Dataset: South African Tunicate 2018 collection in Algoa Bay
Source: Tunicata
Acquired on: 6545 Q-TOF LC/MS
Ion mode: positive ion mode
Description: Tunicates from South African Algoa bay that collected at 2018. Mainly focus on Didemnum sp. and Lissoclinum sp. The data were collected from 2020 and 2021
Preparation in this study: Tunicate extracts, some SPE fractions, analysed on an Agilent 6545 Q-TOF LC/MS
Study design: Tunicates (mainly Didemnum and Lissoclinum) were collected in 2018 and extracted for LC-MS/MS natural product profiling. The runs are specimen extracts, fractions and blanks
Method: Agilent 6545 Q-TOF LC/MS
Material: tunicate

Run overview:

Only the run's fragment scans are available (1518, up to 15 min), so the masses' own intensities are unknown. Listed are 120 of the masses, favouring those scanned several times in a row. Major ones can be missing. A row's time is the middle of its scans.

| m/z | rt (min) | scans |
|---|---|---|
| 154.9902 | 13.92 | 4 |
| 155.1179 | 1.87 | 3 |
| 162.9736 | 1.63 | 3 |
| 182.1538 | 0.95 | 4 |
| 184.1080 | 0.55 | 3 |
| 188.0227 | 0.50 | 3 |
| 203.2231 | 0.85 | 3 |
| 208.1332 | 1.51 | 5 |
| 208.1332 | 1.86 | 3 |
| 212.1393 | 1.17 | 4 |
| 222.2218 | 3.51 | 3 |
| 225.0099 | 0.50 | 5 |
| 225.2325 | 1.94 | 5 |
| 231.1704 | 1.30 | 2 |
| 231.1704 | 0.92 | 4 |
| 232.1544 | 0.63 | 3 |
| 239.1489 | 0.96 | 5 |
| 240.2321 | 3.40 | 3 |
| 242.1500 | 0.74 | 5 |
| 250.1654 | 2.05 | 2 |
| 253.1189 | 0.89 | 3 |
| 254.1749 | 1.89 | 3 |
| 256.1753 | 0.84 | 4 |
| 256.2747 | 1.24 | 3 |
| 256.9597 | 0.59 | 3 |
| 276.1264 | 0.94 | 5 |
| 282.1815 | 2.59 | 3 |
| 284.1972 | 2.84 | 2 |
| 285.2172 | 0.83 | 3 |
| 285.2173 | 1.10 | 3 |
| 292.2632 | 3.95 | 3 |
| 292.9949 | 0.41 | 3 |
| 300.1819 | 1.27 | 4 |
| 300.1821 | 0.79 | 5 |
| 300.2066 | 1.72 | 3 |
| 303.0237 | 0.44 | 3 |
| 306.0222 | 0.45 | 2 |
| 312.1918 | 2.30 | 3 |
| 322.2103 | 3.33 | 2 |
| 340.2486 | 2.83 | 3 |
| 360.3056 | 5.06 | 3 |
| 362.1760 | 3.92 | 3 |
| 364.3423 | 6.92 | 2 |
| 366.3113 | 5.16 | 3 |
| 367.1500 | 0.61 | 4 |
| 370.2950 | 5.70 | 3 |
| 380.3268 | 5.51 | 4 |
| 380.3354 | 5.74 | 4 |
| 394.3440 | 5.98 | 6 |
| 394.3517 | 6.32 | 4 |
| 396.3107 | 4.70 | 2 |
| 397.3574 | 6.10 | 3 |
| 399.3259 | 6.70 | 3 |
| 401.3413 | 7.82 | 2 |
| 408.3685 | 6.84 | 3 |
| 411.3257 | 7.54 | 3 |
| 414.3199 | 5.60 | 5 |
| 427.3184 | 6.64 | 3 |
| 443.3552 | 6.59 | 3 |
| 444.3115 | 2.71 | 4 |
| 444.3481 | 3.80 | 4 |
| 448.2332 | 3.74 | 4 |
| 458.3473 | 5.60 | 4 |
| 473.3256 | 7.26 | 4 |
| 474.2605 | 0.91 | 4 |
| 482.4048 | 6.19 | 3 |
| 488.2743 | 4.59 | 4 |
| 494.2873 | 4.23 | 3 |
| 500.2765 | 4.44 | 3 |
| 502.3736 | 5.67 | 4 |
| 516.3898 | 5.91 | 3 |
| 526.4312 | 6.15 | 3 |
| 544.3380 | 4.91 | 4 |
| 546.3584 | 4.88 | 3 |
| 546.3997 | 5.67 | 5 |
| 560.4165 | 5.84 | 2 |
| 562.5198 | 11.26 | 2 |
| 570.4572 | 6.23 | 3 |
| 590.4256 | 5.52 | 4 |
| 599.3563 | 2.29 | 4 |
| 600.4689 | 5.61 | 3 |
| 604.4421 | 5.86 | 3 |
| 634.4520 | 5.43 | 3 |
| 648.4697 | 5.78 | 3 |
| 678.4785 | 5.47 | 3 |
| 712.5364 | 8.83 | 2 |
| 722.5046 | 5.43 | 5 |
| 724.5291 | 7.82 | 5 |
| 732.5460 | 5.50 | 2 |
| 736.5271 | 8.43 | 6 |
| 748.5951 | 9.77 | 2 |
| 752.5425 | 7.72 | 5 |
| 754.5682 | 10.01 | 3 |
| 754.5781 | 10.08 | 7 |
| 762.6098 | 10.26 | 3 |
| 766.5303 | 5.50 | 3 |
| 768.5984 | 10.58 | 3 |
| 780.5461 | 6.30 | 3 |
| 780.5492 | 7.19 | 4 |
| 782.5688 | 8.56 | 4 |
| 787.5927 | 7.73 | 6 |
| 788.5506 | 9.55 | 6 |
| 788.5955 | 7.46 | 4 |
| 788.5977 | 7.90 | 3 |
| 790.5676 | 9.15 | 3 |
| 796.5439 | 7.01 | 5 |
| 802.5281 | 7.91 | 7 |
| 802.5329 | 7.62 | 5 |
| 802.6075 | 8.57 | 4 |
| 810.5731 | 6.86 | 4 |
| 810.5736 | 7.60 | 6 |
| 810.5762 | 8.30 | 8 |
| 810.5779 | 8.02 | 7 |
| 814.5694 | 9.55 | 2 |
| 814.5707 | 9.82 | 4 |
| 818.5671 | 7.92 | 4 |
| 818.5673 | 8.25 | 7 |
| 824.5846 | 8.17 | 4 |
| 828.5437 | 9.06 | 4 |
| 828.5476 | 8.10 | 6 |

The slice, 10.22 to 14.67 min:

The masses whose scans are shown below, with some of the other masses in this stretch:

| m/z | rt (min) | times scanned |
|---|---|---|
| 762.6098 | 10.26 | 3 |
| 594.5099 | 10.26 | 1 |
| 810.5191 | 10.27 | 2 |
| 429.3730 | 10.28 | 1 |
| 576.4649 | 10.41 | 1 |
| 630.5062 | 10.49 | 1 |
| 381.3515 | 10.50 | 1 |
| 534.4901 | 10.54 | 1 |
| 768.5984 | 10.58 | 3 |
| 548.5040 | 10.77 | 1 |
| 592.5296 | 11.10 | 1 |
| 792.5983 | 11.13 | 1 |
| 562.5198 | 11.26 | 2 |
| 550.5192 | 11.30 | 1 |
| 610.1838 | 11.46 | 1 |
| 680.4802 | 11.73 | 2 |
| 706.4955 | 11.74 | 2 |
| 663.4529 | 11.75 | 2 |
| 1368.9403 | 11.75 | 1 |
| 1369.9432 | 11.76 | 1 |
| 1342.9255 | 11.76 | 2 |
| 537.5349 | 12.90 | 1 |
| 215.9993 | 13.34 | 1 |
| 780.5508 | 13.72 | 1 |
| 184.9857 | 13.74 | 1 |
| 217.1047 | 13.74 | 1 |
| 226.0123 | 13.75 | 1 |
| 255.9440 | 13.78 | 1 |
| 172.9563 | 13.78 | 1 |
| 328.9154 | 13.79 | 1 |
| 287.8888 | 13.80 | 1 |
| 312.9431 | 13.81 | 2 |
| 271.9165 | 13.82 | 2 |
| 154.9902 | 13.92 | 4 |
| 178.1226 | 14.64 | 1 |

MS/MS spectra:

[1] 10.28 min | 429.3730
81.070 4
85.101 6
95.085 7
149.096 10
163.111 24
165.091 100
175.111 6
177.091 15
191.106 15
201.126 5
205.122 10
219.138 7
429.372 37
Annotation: Ion formula C29H49O2+; adduct and structure open. Confidence 0.98. Class: Prenol lipids.
Peak assignments: 81.070 = C6H9+; 85.101 = C6H13+; 95.085 = C7H11+; 149.096 = C10H13O+; 163.111 = C11H15O+; 165.091 = C10H13O2+; 175.111 = C12H15O+; 177.091 = C11H13O2+; 191.106 = C12H15O2+; 201.126 = C14H17O+; 205.122 = C13H17O2+; 219.138 = C14H19O2+; 429.372 = C29H49O2+ (precursor)

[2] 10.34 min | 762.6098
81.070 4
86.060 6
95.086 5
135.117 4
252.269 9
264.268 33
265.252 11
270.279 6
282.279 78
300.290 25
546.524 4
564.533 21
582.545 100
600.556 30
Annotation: C42H84NO10+; most likely C42H83NO10 as [M+H]+. No structure assigned. Confidence 0.99. Class: Sphingolipids.
Peak assignments: 81.070 = C6H9+; 86.060 = C4H8NO+; 95.086 = C7H11+; 135.117 = C10H15+; 252.269 = C17H34N+; 264.268 = C18H34N+; 265.252 = C18H33O+; 270.279 = C17H36NO+; 282.279 = C18H36NO+; 300.290 = C18H38NO2+; 564.533 = C36H70NO3+; 582.545 = C36H72NO4+; 600.556 = C36H74NO5+

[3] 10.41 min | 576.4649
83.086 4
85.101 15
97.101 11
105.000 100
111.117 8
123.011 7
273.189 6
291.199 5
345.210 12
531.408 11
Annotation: C32H66NO5S+; most likely C32H62O5S as [M+NH4]+. No structure assigned. Confidence 0.95. Class: Carboxylic acids and derivatives.
Peak assignments: 83.086 = C6H11+; 85.101 = C6H13+; 97.101 = C7H13+; 105.000 = C3H5O2S+; 111.117 = C8H15+; 123.011 = C3H7O3S+; 273.189 = C15H29O2S+; 291.199 = C15H31O3S+; 531.408 = C30H59O5S+

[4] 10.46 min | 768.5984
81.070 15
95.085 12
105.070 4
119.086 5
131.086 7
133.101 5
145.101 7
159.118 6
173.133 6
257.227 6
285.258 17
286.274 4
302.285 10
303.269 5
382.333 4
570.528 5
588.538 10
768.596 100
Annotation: Fragments with one fitting formula: 173.133 C13H17+, 145.101 C11H13+, 133.101 C10H13+, 131.086 C10H11+, 119.086 C9H11+, 105.070 C8H9+, 95.085 C7H11+, 81.070 C6H9+. Formula: undetermined. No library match.

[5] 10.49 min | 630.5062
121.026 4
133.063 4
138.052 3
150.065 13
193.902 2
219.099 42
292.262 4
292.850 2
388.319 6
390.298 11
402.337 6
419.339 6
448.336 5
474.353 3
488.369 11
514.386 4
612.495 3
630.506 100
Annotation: Tentative formulas, best first: C37H69NNaO5+, score 0.08. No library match.

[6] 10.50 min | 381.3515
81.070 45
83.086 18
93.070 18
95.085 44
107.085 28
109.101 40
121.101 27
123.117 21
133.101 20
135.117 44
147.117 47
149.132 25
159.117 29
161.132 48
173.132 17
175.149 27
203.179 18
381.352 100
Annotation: C28H45+; most likely C28H46O as [M+H-H2O]+. No structure assigned. Confidence 0.71.
Chance of each structure for C28H46O [M+H-H2O]+: 24-Methylenecholesterol, C=C(CCC(C)C1CCC2C3CC=C4CC(O)CCC4(C)C3CCC12C)C(C)C, p=0.12; something else, p=0.88
Peak assignments: 81.070 = C6H9+; 83.086 = C6H11+; 93.070 = C7H9+; 95.085 = C7H11+; 107.085 = C8H11+; 109.101 = C8H13+; 121.101 = C9H13+; 123.117 = C9H15+; 133.101 = C10H13+; 135.117 = C10H15+; 147.117 = C11H15+; 149.132 = C11H17+; 159.117 = C12H15+; 161.132 = C12H17+; 173.132 = C13H17+; 175.149 = C13H19+; 203.179 = C15H23+; 381.352 = C28H45+ (precursor)

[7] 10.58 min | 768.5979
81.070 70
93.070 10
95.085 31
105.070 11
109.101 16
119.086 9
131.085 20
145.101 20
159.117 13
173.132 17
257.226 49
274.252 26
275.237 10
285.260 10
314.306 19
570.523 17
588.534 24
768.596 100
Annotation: Neutral losses: C6H12O6 to 588.534. Fragments with one fitting formula: 173.132 C13H17+, 159.117 C12H15+, 145.101 C11H13+, 131.085 C10H11+, 119.086 C9H11+, 109.101 C8H13+, 105.070 C8H9+, 95.085 C7H11+, 93.070 C7H9+, 81.070 C6H9+. Formula: undetermined. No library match.

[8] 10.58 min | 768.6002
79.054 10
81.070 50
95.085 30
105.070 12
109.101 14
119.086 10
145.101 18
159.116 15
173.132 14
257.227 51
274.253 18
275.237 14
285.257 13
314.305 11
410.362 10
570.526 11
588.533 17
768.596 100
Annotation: Fragments with one fitting formula: 173.132 C13H17+, 159.116 C12H15+, 145.101 C11H13+, 119.086 C9H11+, 109.101 C8H13+, 105.070 C8H9+, 95.085 C7H11+, 81.070 C6H9+, 79.054 C6H7+. Formula: undetermined. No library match.

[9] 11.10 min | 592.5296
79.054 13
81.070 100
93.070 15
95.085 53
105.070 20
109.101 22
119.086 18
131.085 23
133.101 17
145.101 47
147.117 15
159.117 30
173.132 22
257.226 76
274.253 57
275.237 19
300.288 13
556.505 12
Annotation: Ion formula C37H70NO4+; adduct and structure open. Confidence 0.99.
Peak assignments: 79.054 = C6H7+; 81.070 = C6H9+; 93.070 = C7H9+; 95.085 = C7H11+; 105.070 = C8H9+; 109.101 = C8H13+; 119.086 = C9H11+; 131.085 = C10H11+; 133.101 = C10H13+; 145.101 = C11H13+; 147.117 = C11H15+; 159.117 = C12H15+; 173.132 = C13H17+; 257.226 = C19H29+; 274.253 = C19H32N+; 275.237 = C19H31O+; 300.288 = C18H38NO2+

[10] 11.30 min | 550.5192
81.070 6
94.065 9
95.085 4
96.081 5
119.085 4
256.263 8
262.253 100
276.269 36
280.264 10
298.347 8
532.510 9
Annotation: C35H68NO3+; most likely C35H67NO3 as [M+H]+. No structure assigned. Confidence 0.98.
Peak assignments: 81.070 = C6H9+; 94.065 = C6H8N+; 95.085 = C7H11+; 96.081 = C6H10N+; 119.085 = C9H11+; 256.263 = C16H34NO+; 262.253 = C18H32N+; 276.269 = C19H34N+; 280.264 = C18H34NO+; 298.347 = C20H44N+; 532.510 = C35H66NO2+

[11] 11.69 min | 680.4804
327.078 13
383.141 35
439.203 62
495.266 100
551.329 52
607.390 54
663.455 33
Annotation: [M+NH4]+ of C42H63O4P, probably Tris(2,4-di-tert-butylphenyl)phosphate, CC(C)(C)c1ccc(OP(=O)(Oc2ccc(C(C)(C)C)cc2C(C)(C)C)Oc2ccc(C(C)(C)C)cc2C(C)(C)C)c(C(C)(C)C)c1. Confidence 0.84. Class: Organic phosphoric acids and derivatives.
Chance of each structure for C42H63O4P [M+NH4]+: Tris(2,4-di-tert-butylphenyl)phosphate, CC(C)(C)c1ccc(OP(=O)(Oc2ccc(C(C)(C)C)cc2C(C)(C)C)Oc2ccc(C(C)(C)C)cc2C(C)(C)C)c(C(C)(C)C)c1, p=0.84; something else, p=0.16
Peak assignments: 327.078 = C18H16O4P+; 383.141 = C22H24O4P+; 439.203 = C26H32O4P+; 495.266 = C30H40O4P+; 551.329 = C34H48O4P+; 607.390 = C38H56O4P+; 663.455 = C42H64O4P+

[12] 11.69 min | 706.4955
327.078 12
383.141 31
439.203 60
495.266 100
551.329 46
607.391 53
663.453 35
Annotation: Tentative formulas, best first: C44H69NO4P+, score 0.15. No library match.

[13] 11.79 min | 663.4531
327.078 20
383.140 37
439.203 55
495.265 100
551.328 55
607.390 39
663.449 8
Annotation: Comes out with scan 11, and together they fit one molecule, C42H63O4P, as [M+NH4]+ there and [M+H]+ here. [M+H]+, C42H63O4P, CC(C)(C)c1ccc(OP(=O)(Oc2ccc(C(C)(C)C)cc2C(C)(C)C)Oc2ccc(C(C)(C)C)cc2C(C)(C)C)c(C(C)(C)C)c1, Tris(2,4-di-tert-butylphenyl)phosphate [level 2].
Peak assignments: 383.140 = C22H24O4P+; 439.203 = C26H32O4P+; 495.265 = C30H40O4P+; 551.328 = C34H48O4P+; 607.390 = C38H56O4P+; 663.449 = C42H64O4P+ (precursor)

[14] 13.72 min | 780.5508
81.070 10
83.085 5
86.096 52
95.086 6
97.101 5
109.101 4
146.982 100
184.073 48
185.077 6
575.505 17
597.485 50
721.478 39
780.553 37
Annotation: C42H80NNaO8P+; most likely C42H80NO8P as [M+Na]+. No structure assigned. Confidence 0.99.
Peak assignments: 81.070 = C6H9+; 83.085 = C6H11+; 86.096 = C5H12N+; 95.086 = C7H11+; 97.101 = C7H13+; 109.101 = C8H13+; 146.982 = C2H5NaO4P+; 721.478 = C39H71NaO8P+; 780.553 = C42H80NNaO8P+ (precursor)

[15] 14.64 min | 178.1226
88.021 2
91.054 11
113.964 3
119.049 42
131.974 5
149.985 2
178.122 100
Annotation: Ion formula C11H16NO+; adduct and structure open. Confidence 1.00.
Chance of each structure for C11H16NO [M]+: [(E)-2-(4-hydroxyphenyl)ethenyl]-trimethylazanium, C[N+](C)(C)C=Cc1ccc(O)cc1, p=0.12; trimethyl(phenacyl)azanium, C[N+](C)(C)CC(=O)c1ccccc1, p=0.10; trimethyl-(4-methylbenzoyl)azanium, Cc1ccc(C(=O)[N+](C)(C)C)cc1, p=0.06; (2-formylphenyl)methyl-trimethylazanium, C[N+](C)(C)Cc1ccccc1C=O, p=0.05; something else, p=0.67
Peak assignments: 91.054 = C7H7+; 119.049 = C8H7O+; 178.122 = C11H16NO+ (precursor)

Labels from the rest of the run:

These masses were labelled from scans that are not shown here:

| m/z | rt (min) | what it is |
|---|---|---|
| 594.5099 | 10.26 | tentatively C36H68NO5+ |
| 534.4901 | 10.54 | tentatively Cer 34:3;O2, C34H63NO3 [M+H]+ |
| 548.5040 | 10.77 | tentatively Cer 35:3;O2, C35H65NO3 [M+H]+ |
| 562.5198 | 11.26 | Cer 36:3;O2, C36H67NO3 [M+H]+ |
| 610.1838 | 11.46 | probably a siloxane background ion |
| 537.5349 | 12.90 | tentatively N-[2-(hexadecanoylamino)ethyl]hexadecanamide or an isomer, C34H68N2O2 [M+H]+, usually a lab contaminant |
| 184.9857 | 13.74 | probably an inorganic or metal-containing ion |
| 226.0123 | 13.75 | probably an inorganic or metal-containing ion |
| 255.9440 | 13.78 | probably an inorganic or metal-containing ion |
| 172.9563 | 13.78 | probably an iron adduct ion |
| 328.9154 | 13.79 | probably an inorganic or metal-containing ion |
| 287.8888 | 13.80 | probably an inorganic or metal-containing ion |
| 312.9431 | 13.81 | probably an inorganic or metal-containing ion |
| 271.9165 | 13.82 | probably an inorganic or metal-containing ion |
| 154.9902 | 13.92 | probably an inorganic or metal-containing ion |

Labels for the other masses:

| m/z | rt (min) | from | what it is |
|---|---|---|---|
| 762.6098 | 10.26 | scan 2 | probably C42H83NO10 [M+H]+ |
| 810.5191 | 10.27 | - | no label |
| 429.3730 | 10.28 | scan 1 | C29H49O2+ |
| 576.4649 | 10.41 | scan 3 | probably C32H62O5S [M+NH4]+ |
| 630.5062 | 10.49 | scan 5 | no label |
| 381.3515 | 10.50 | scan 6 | probably C28H46O [M+H-H2O]+ |
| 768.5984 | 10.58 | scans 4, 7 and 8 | no label |
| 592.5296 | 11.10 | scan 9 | C37H70NO4+ |
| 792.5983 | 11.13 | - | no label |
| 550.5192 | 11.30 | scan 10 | probably C35H67NO3 [M+H]+ |
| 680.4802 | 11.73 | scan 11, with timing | probably [M+NH4]+ of the molecule that gives 663.4529 (putatively Tris(2,4-di-tert-butylphenyl)phosphate), usually a lab contaminant |
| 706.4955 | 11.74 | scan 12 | no label |
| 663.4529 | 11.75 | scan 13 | putatively Tris(2,4-di-tert-butylphenyl)phosphate, C42H63O4P [M+H]+, usually a lab contaminant |
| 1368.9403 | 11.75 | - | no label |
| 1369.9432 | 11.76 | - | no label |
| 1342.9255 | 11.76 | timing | probably [2M+NH4]+ of the molecule that gives 663.4529 (putatively Tris(2,4-di-tert-butylphenyl)phosphate), usually a lab contaminant |
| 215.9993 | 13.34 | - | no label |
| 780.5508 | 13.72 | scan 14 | probably C42H80NO8P [M+Na]+ |
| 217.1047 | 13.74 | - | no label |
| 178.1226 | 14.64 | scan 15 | C11H16NO+ |

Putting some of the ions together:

- At 11.75 min, 3 masses probably come from one molecule, putatively Tris(2,4-di-tert-butylphenyl)phosphate (C42H63O4P), usually a lab contaminant: 663.4529 [M+H]+, 680.4802 [M+NH4]+ and 1342.9255 [2M+NH4]+.